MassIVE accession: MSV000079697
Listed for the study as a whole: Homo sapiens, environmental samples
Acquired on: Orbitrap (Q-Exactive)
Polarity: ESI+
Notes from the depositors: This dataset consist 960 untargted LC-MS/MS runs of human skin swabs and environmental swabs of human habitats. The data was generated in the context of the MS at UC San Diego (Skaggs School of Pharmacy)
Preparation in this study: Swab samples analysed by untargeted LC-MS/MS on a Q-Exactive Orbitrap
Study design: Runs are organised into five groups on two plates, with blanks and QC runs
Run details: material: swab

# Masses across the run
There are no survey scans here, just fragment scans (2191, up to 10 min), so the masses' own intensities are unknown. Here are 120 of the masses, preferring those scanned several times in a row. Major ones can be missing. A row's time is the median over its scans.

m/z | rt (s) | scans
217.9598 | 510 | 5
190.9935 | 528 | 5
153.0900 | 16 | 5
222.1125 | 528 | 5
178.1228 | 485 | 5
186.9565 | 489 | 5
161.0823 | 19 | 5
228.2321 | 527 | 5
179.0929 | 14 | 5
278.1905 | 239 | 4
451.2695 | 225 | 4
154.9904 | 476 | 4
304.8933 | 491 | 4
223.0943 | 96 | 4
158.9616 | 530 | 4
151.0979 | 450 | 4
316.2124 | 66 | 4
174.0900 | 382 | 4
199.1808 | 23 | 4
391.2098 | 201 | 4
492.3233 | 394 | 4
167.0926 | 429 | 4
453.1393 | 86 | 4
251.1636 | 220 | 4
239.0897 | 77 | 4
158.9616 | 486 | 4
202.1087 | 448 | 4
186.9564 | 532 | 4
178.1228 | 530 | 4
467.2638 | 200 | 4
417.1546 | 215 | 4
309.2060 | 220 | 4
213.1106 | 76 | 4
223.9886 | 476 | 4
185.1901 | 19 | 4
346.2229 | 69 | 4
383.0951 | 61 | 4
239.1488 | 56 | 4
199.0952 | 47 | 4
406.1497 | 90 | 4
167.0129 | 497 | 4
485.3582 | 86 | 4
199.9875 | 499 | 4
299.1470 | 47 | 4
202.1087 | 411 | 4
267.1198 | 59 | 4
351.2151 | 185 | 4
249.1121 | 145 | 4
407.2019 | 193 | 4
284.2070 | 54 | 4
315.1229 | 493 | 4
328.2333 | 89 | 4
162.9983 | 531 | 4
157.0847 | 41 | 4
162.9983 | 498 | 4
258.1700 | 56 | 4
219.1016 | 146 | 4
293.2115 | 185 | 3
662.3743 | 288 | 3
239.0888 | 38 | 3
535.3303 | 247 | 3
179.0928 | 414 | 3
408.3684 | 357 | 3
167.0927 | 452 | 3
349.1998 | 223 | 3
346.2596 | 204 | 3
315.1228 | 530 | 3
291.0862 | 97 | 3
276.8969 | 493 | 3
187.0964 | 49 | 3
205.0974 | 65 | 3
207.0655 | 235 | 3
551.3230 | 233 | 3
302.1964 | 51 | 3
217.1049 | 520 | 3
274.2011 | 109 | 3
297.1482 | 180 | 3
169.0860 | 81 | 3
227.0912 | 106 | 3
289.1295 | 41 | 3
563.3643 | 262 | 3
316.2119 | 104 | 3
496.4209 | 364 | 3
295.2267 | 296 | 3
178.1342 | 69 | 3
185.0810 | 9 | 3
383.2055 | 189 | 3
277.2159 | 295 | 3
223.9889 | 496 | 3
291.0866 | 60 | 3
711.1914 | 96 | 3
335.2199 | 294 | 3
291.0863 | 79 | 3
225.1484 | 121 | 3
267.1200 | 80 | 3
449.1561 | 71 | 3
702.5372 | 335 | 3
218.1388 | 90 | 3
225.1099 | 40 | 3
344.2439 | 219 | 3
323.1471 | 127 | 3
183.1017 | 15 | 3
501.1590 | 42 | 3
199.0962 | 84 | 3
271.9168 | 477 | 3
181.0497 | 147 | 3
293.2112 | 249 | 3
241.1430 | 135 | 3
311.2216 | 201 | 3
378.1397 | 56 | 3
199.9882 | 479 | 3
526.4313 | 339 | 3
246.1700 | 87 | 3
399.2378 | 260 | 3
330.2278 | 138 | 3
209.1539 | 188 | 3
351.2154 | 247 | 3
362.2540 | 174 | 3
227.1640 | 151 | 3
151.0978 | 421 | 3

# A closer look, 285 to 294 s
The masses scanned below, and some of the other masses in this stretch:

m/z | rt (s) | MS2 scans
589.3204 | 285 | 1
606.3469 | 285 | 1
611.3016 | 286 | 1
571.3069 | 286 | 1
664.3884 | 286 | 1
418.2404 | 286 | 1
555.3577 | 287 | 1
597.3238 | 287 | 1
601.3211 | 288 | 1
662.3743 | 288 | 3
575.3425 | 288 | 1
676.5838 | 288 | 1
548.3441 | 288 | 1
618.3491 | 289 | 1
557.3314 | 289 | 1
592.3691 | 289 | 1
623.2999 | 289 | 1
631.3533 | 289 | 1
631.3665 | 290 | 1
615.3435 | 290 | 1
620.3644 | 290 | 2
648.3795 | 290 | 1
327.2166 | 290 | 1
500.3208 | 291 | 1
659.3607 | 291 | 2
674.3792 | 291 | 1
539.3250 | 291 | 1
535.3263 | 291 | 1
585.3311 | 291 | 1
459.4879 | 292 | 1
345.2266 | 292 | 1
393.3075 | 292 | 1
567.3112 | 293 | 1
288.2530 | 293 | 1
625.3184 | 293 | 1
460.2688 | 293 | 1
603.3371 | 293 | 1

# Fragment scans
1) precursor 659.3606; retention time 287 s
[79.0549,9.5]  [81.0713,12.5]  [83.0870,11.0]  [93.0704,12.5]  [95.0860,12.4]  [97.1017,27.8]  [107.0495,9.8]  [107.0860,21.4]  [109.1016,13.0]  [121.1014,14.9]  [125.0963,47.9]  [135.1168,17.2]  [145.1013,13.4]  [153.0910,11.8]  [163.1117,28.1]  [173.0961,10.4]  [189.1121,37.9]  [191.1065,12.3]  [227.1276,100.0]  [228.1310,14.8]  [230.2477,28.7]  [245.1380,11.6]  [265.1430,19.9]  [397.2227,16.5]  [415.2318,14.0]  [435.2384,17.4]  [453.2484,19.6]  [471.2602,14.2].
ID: By mass alone: 163.1117 C11H15O+, 145.1013 C11H13+, 135.1168 C10H15+, 121.1014 C9H13+, 109.1016 C8H13+, 107.0860 C8H11+, 107.0495 C7H7O+, 97.1017 C7H13+, 95.0860 C7H11+, 93.0704 C7H9+, 79.0549 C6H7+. Formula: undetermined. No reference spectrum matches.

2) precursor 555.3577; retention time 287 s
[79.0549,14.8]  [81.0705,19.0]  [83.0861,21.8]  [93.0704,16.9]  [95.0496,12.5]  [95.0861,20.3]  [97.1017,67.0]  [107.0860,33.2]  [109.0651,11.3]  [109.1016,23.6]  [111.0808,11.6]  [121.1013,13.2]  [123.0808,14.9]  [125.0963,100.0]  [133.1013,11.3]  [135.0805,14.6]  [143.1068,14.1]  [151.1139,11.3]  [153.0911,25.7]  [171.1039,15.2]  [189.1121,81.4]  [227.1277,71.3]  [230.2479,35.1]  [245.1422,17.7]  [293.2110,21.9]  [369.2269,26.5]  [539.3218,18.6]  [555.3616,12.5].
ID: By mass alone: 143.1068 C8H15O2+, 133.1013 C10H13+, 121.1013 C9H13+, 111.0808 C7H11O+, 109.1016 C8H13+, 109.0651 C7H9O+, 107.0860 C8H11+, 97.1017 C7H13+, 95.0861 C7H11+, 95.0496 C6H7O+, 93.0704 C7H9+, 83.0861 C6H11+, 81.0705 C6H9+, 79.0549 C6H7+. Candidate ion formulas, none certain: C28H51N4O5S+, score 0.11. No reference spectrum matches.

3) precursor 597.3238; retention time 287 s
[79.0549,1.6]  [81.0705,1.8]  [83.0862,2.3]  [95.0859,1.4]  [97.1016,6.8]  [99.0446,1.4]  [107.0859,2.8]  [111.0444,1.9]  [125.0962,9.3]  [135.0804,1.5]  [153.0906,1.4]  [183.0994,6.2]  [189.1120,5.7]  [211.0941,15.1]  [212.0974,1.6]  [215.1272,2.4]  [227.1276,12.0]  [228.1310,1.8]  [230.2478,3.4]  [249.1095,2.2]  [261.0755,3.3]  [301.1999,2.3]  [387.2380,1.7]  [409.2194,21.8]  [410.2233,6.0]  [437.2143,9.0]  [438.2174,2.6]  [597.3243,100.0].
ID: Ion formula probably C29H50NaO11+.
Fragment ions:
m/z 79.0549 C6H7+
m/z 81.0705 C6H9+
m/z 83.0862 C6H11+
m/z 95.0859 C7H11+
m/z 97.1016 C7H13+
m/z 99.0446 C5H7O2+
m/z 107.0859 C8H11+
m/z 111.0444 C6H7O2+
m/z 153.0906 C9H13O2+
m/z 183.0994 C8H16NaO3+
m/z 189.1120 C9H17O4+
m/z 211.0941 C9H16NaO4+
m/z 215.1272 C11H19O4+
m/z 227.1276 C12H19O4+
m/z 249.1095 C12H18NaO4+
m/z 261.0755 C14H13O5+
m/z 301.1999 C14H30NaO5+
m/z 387.2380 C20H35O7+
m/z 409.2194 C20H34NaO7+ loss of C9H16O4
m/z 437.2143 C21H34NaO8+ loss of C8H16O3
m/z 597.3243 C29H50NaO11+ precursor

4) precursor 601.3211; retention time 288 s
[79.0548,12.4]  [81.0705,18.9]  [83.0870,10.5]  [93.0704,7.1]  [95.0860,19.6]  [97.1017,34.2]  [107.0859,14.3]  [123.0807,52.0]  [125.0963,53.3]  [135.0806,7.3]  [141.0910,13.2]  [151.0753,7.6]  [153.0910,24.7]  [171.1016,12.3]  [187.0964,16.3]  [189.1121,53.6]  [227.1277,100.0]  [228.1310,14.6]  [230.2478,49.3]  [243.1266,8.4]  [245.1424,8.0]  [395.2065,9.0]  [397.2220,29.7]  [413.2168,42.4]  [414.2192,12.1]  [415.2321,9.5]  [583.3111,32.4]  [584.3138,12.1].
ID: Likely formula C30H48O12 ([M+H]+, ion C30H49O12+). A better scan would help confirm this. Estimated probability 0.86.
Fragment ions:
m/z 79.0548 C6H7+
m/z 81.0705 C6H9+
m/z 93.0704 C7H9+
m/z 95.0860 C7H11+
m/z 97.1017 C7H13+
m/z 107.0859 C8H11+
m/z 141.0910 C8H13O2+
m/z 151.0753 C9H11O2+
m/z 153.0910 C9H13O2+
m/z 171.1016 C9H15O3+
m/z 187.0964 C9H15O4+
m/z 189.1121 C9H17O4+
m/z 227.1277 C12H19O4+
m/z 395.2065 C21H31O7+
m/z 397.2220 C21H33O7+
m/z 413.2168 C21H33O8+ loss of C9H16O4
m/z 415.2321 C21H35O8+ loss of C9H14O4
m/z 583.3111 C30H47O11+ loss of H2O

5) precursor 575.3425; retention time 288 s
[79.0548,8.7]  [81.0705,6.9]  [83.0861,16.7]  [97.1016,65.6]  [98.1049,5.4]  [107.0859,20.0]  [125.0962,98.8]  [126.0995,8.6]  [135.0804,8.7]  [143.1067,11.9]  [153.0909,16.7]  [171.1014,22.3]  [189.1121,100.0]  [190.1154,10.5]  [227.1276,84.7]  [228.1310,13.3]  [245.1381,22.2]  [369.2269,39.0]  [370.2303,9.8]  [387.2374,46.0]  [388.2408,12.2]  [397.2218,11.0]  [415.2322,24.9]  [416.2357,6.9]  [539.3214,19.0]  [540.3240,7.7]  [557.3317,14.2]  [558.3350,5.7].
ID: Ion formula probably C29H51O11+.
Fragment ions:
m/z 79.0548 C6H7+
m/z 81.0705 C6H9+
m/z 83.0861 C6H11+
m/z 97.1016 C7H13+
m/z 107.0859 C8H11+
m/z 143.1067 C8H15O2+
m/z 153.0909 C9H13O2+
m/z 171.1014 C9H15O3+
m/z 189.1121 C9H17O4+
m/z 227.1276 C12H19O4+
m/z 245.1381 C12H21O5+
m/z 369.2269 C20H33O6+
m/z 387.2374 C20H35O7+ loss of C9H16O4
m/z 397.2218 C21H33O7+ loss of C8H18O4
m/z 415.2322 C21H35O8+ loss of C8H16O3
m/z 539.3214 C29H47O9+ loss of 2 H2O
m/z 557.3317 C29H49O10+ loss of H2O

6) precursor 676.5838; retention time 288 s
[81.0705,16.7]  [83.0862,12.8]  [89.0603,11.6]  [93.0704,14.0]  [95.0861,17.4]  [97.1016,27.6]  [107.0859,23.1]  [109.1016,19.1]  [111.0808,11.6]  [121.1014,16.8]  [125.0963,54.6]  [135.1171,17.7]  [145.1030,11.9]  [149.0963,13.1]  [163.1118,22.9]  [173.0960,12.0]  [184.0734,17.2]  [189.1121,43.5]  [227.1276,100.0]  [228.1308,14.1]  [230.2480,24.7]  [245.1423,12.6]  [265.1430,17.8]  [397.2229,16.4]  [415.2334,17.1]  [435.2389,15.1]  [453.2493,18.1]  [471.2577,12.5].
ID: By mass alone: 163.1118 C11H15O+, 149.0963 C10H13O+, 135.1171 C10H15+, 121.1014 C9H13+, 111.0808 C7H11O+, 109.1016 C8H13+, 107.0859 C8H11+, 97.1016 C7H13+, 95.0861 C7H11+, 93.0704 C7H9+, 89.0603 C4H9O2+, 83.0862 C6H11+, 81.0705 C6H9+. Formula: undetermined. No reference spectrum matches.

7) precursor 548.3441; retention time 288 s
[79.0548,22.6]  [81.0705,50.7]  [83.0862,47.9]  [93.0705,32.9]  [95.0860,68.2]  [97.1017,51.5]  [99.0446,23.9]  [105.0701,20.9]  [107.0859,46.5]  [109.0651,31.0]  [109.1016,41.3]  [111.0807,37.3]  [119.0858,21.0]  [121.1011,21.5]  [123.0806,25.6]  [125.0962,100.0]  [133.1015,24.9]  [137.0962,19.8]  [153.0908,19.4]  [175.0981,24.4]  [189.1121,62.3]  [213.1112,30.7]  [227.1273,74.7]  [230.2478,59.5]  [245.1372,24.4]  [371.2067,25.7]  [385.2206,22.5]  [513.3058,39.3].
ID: By mass alone: 137.0962 C9H13O+, 133.1015 C10H13+, 121.1011 C9H13+, 119.0858 C9H11+, 111.0807 C7H11O+, 109.1016 C8H13+, 109.0651 C7H9O+, 107.0859 C8H11+, 105.0701 C8H9+, 99.0446 C5H7O2+, 97.1017 C7H13+, 95.0860 C7H11+, 93.0705 C7H9+, 83.0862 C6H11+, 81.0705 C6H9+, 79.0548 C6H7+. Formula: undetermined. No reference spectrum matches.

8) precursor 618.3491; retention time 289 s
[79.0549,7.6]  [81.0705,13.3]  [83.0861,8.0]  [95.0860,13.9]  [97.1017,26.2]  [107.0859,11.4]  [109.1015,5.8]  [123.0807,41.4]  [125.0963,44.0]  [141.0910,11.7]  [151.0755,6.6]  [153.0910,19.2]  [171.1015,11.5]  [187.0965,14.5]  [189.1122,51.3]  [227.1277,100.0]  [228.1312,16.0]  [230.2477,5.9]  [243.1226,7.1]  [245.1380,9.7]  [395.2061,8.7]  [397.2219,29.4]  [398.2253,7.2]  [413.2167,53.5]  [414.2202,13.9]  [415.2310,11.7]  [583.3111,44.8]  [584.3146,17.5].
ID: Appears at about the same time as scan 4, and the two masses fit one molecule, C30H48O12, as [M+H]+ there and [M+NH4]+ here. That would make the ion C30H52NO12+.
Fragment ions:
m/z 79.0549 C6H7+
m/z 81.0705 C6H9+
m/z 83.0861 C6H11+
m/z 95.0860 C7H11+
m/z 97.1017 C7H13+
m/z 107.0859 C8H11+
m/z 109.1015 C8H13+
m/z 141.0910 C8H13O2+
m/z 151.0755 C9H11O2+
m/z 153.0910 C9H13O2+
m/z 171.1015 C9H15O3+
m/z 187.0965 C9H15O4+
m/z 189.1122 C9H17O4+
m/z 227.1277 C12H19O4+
m/z 230.2477 C14H32NO+
m/z 243.1226 C12H19O5+
m/z 245.1380 C12H21O5+
m/z 395.2061 C21H31O7+
m/z 397.2219 C21H33O7+
m/z 413.2167 C21H33O8+
m/z 583.3111 C30H47O11+ loss of H2O + NH3

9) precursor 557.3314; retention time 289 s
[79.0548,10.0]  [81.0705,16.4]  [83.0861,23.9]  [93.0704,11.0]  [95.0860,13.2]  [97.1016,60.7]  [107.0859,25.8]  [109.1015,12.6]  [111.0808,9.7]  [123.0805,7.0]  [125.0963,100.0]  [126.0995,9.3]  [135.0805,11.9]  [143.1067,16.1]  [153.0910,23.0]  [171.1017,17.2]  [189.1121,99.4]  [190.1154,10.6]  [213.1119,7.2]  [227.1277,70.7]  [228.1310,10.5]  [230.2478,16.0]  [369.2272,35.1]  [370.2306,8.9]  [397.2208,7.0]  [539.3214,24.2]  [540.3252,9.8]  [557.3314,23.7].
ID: Formula only (level 4): ion C29H49O10+; adduct uncertain.
Fragment ions:
m/z 79.0548 C6H7+
m/z 81.0705 C6H9+
m/z 83.0861 C6H11+
m/z 93.0704 C7H9+
m/z 95.0860 C7H11+
m/z 97.1016 C7H13+
m/z 107.0859 C8H11+
m/z 109.1015 C8H13+
m/z 111.0808 C7H11O+
m/z 143.1067 C8H15O2+
m/z 153.0910 C9H13O2+
m/z 171.1017 C9H15O3+
m/z 189.1121 C9H17O4+
m/z 213.1119 C11H17O4+
m/z 227.1277 C12H19O4+
m/z 369.2272 C20H33O6+ loss of C9H16O4
m/z 397.2208 C21H33O7+ loss of C8H16O3
m/z 539.3214 C29H47O9+ loss of H2O
m/z 557.3314 C29H49O10+ precursor

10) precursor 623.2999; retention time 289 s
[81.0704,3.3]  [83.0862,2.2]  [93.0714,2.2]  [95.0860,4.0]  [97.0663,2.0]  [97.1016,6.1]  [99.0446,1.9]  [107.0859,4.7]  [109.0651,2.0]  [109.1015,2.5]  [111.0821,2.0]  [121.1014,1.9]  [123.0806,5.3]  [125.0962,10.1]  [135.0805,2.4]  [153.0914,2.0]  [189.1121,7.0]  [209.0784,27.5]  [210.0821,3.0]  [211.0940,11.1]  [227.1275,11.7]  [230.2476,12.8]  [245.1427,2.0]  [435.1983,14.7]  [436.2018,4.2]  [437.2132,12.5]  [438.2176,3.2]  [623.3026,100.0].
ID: Ion formula probably C30H48NaO12+. Estimated probability 0.58.
Fragment ions:
m/z 81.0704 C6H9+
m/z 83.0862 C6H11+
m/z 95.0860 C7H11+
m/z 97.1016 C7H13+
m/z 99.0446 C5H7O2+
m/z 107.0859 C8H11+
m/z 109.0651 C7H9O+
m/z 109.1015 C8H13+
m/z 121.1014 C9H13+
m/z 153.0914 C9H13O2+
m/z 189.1121 C9H17O4+
m/z 209.0784 C9H14NaO4+
m/z 211.0940 C9H16NaO4+
m/z 227.1275 C12H19O4+
m/z 435.1983 C21H32NaO8+ loss of C9H16O4
m/z 437.2132 C21H34NaO8+ loss of C9H14O4
m/z 623.3026 C30H48NaO12+ precursor

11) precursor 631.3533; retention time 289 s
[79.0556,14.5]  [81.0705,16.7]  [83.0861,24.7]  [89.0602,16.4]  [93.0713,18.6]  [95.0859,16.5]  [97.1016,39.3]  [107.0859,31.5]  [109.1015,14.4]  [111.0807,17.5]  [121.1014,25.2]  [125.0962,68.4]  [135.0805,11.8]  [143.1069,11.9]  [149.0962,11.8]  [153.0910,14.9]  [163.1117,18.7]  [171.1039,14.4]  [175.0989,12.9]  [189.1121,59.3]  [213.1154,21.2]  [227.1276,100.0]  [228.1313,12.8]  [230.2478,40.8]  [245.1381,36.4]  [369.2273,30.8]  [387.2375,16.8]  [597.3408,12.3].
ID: By mass alone: 163.1117 C11H15O+, 149.0962 C10H13O+, 143.1069 C8H15O2+, 121.1014 C9H13+, 111.0807 C7H11O+, 109.1015 C8H13+, 107.0859 C8H11+, 97.1016 C7H13+, 95.0859 C7H11+, 89.0602 C4H9O2+, 83.0861 C6H11+, 81.0705 C6H9+. Possible markers: 89.0602 (polyethylene glycol unit). Formula: undetermined. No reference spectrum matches.

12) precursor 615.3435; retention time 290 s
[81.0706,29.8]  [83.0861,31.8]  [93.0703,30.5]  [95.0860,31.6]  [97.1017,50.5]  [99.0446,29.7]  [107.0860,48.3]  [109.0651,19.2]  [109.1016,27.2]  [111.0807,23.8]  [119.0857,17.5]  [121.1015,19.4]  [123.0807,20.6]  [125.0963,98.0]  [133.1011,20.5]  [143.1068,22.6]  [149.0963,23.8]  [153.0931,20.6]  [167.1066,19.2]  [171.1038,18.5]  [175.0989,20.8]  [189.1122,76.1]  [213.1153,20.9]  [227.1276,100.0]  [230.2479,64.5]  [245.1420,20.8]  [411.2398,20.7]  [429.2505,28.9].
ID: By mass alone: 149.0963 C10H13O+, 143.1068 C8H15O2+, 133.1011 C10H13+, 121.1015 C9H13+, 119.0857 C9H11+, 111.0807 C7H11O+, 109.1016 C8H13+, 109.0651 C7H9O+, 107.0860 C8H11+, 99.0446 C5H7O2+, 97.1017 C7H13+, 95.0860 C7H11+, 93.0703 C7H9+, 83.0861 C6H11+, 81.0706 C6H9+. Candidate ion formulas, none certain: C37H47N2O6+, score 0.18. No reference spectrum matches.

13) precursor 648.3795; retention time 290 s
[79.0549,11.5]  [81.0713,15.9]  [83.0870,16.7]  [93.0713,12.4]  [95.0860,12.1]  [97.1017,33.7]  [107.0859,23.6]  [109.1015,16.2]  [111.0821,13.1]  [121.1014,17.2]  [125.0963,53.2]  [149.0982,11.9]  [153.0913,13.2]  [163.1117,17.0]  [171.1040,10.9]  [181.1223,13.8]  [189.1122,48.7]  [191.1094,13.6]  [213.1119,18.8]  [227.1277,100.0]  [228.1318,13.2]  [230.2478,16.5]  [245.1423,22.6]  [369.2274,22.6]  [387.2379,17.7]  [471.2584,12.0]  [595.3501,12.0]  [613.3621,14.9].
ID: By mass alone: 163.1117 C11H15O+, 153.0913 C9H13O2+, 121.1014 C9H13+, 109.1015 C8H13+, 107.0859 C8H11+, 97.1017 C7H13+, 95.0860 C7H11+, 79.0549 C6H7+. Formula: undetermined. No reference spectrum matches.

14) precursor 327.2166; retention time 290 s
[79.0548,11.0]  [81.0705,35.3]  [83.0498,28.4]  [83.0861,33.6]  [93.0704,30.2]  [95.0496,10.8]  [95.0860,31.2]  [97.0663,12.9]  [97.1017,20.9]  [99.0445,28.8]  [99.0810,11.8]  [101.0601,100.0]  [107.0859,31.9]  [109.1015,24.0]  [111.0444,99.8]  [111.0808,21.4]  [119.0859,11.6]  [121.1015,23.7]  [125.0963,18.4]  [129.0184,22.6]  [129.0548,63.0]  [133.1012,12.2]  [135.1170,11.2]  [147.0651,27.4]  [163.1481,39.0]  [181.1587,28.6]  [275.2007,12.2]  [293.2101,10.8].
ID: Ion formula probably C18H31O5+. Estimated probability 0.85.
Fragment ions:
m/z 79.0548 C6H7+
m/z 81.0705 C6H9+
m/z 83.0498 C5H7O+
m/z 83.0861 C6H11+
m/z 93.0704 C7H9+
m/z 95.0496 C6H7O+
m/z 95.0860 C7H11+
m/z 97.1017 C7H13+
m/z 99.0445 C5H7O2+
m/z 99.0810 C6H11O+
m/z 101.0601 C5H9O2+
m/z 107.0859 C8H11+
m/z 109.1015 C8H13+
m/z 111.0444 C6H7O2+
m/z 111.0808 C7H11O+
m/z 119.0859 C9H11+
m/z 121.1015 C9H13+
m/z 129.0184 C5H5O4+ loss of C13H26O
m/z 129.0548 C6H9O3+ loss of C12H22O2
m/z 133.1012 C10H13+ loss of C8H18O5
m/z 135.1170 C10H15+ loss of C8H16O5
m/z 147.0651 C6H11O4+ loss of C12H20O
m/z 163.1481 C12H19+ loss of C6H12O5
m/z 181.1587 C12H21O+ loss of C6H10O4

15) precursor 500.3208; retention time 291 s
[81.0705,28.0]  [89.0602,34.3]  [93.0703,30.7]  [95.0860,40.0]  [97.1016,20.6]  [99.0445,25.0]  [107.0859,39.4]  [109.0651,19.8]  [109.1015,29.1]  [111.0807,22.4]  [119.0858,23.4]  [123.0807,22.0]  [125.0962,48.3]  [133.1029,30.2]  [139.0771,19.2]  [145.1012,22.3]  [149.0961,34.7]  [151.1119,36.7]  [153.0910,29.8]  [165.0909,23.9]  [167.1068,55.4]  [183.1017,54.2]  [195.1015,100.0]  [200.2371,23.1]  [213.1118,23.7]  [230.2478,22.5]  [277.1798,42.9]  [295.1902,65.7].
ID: Ion formula C26H46NO8+; adduct and structure open. A better scan would help confirm this. Estimated probability 0.93.
Fragment ions:
m/z 81.0705 C6H9+
m/z 89.0602 C4H9O2+
m/z 93.0703 C7H9+
m/z 95.0860 C7H11+
m/z 97.1016 C7H13+
m/z 99.0445 C5H7O2+
m/z 107.0859 C8H11+
m/z 109.0651 C7H9O+
m/z 109.1015 C8H13+
m/z 111.0807 C7H11O+
m/z 119.0858 C9H11+
m/z 145.1012 C11H13+
m/z 149.0961 C10H13O+
m/z 151.1119 C10H15O+
m/z 153.0910 C9H13O2+
m/z 165.0909 C10H13O2+
m/z 167.1068 C10H15O2+
m/z 183.1017 C10H15O3+
m/z 195.1015 C11H15O3+
m/z 200.2371 C13H30N+
m/z 213.1118 C11H17O4+
m/z 230.2478 C14H32NO+
m/z 277.1798 C17H25O3+
m/z 295.1902 C17H27O4+

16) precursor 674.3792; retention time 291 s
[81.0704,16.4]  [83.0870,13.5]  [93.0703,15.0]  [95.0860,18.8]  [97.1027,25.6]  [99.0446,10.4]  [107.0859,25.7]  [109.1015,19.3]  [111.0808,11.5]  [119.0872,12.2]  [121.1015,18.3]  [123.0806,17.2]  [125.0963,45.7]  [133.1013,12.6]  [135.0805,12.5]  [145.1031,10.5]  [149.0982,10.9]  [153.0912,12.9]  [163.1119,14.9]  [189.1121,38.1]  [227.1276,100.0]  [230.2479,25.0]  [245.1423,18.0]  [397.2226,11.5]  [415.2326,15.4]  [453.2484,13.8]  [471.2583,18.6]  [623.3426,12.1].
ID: By mass alone: 163.1119 C11H15O+, 133.1013 C10H13+, 121.1015 C9H13+, 111.0808 C7H11O+, 109.1015 C8H13+, 107.0859 C8H11+, 99.0446 C5H7O2+, 95.0860 C7H11+, 93.0703 C7H9+, 81.0704 C6H9+. Candidate ion formulas, none certain: C30H62NO11P2+, score 0.09. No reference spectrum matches.

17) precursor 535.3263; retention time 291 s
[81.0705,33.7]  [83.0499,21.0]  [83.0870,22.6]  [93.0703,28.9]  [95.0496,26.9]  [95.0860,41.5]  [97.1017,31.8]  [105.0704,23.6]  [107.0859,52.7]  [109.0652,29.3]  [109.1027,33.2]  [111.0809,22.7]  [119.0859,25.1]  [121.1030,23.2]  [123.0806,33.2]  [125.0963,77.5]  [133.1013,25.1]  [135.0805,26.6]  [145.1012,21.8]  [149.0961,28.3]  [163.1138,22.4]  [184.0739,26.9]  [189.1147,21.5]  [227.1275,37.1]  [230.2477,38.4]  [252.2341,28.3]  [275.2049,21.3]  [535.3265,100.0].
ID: Candidate ion formulas, none certain: C30H47O8+, score 0.66. Assuming C30H47O8+: fragments: 227.1275 C12H19O4+, 149.0961 C10H13O+, 145.1012 C11H13+, 133.1013 C10H13+, 119.0859 C9H11+, 111.0809 C7H11O+, 109.0652 C7H9O+, 107.0859 C8H11+, 105.0704 C8H9+, 97.1017 C7H13+, 95.0860 C7H11+, 95.0496 C6H7O+, 93.0703 C7H9+, 83.0499 C5H7O+, 81.0705 C6H9+. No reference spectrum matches. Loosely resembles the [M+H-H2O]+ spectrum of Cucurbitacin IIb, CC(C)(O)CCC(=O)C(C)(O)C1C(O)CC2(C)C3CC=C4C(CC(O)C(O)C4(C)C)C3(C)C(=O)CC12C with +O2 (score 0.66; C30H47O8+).

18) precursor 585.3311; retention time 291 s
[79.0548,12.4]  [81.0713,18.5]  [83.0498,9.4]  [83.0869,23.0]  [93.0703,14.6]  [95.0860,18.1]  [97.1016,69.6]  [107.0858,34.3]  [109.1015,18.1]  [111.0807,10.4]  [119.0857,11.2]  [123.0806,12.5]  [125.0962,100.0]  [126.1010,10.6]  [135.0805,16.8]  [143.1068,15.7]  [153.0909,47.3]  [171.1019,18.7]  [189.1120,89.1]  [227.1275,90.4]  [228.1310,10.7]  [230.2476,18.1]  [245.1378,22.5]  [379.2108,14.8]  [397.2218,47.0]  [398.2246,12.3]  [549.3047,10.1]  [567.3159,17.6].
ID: By mass alone: 171.1019 C9H15O3+, 143.1068 C8H15O2+, 119.0857 C9H11+, 111.0807 C7H11O+, 109.1015 C8H13+, 107.0858 C8H11+, 97.1016 C7H13+, 95.0860 C7H11+, 93.0703 C7H9+, 83.0498 C5H7O+, 79.0548 C6H7+. Formula: undetermined. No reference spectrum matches.

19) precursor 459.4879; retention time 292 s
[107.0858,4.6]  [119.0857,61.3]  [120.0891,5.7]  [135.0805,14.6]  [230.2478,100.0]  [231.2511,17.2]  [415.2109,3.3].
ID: Ion formula probably C28H63N2O2+. Estimated probability 0.68.
Fragment ions:
m/z 107.0858 C8H11+
m/z 230.2478 C14H32NO+

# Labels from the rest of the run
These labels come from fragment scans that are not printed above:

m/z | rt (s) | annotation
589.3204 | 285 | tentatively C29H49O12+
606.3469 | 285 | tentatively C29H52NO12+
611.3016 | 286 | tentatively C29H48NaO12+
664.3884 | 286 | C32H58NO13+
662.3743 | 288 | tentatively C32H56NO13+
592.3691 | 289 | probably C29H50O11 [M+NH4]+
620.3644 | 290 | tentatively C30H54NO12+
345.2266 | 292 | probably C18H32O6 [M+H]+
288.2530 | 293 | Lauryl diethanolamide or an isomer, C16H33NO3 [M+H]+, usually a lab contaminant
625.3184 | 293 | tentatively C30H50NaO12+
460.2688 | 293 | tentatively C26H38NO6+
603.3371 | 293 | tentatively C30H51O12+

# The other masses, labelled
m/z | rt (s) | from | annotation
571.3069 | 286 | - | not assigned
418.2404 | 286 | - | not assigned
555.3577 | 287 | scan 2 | not assigned
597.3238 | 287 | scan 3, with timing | probably [M+Na]+ of the molecule that gives 592.3691 (C29H50O11)
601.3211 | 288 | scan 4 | probably C30H48O12 [M+H]+
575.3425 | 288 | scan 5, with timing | probably [M+H]+ of the molecule that gives 592.3691 (C29H50O11)
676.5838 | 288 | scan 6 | not assigned
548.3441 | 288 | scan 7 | not assigned
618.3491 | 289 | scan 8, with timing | probably [M+NH4]+ of the molecule that gives 601.3211 (C30H48O12)
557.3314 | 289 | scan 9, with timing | probably [M+H-H2O]+ of the molecule that gives 592.3691 (C29H50O11)
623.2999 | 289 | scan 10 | tentatively C30H48NaO12+
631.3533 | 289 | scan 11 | not assigned
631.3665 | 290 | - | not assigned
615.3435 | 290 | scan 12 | not assigned
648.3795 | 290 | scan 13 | not assigned
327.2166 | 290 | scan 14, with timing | probably [M+H-H2O]+ of the molecule that gives 345.2266 (C18H32O6)
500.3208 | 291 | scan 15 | probably C26H46NO8+
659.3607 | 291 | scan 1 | not assigned
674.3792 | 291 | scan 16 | not assigned
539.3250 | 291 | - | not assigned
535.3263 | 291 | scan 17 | not assigned
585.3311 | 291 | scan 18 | not assigned
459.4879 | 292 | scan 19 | tentatively C28H63N2O2+
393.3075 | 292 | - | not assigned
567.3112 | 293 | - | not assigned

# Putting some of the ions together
- At 288 s, 2 masses probably come from one molecule, C30H48O12: 601.3211 [M+H]+ and 618.3491 [M+NH4]+.
- At 289 s, 4 masses probably come from one molecule, C29H50O11: 592.3691 [M+NH4]+, 575.3425 [M+H]+, 597.3238 [M+Na]+ and 557.3314 [M+H-H2O]+.
- At 292 s, 2 masses probably come from one molecule, C18H32O6: 345.2266 [M+H]+ and 327.2166 [M+H-H2O]+.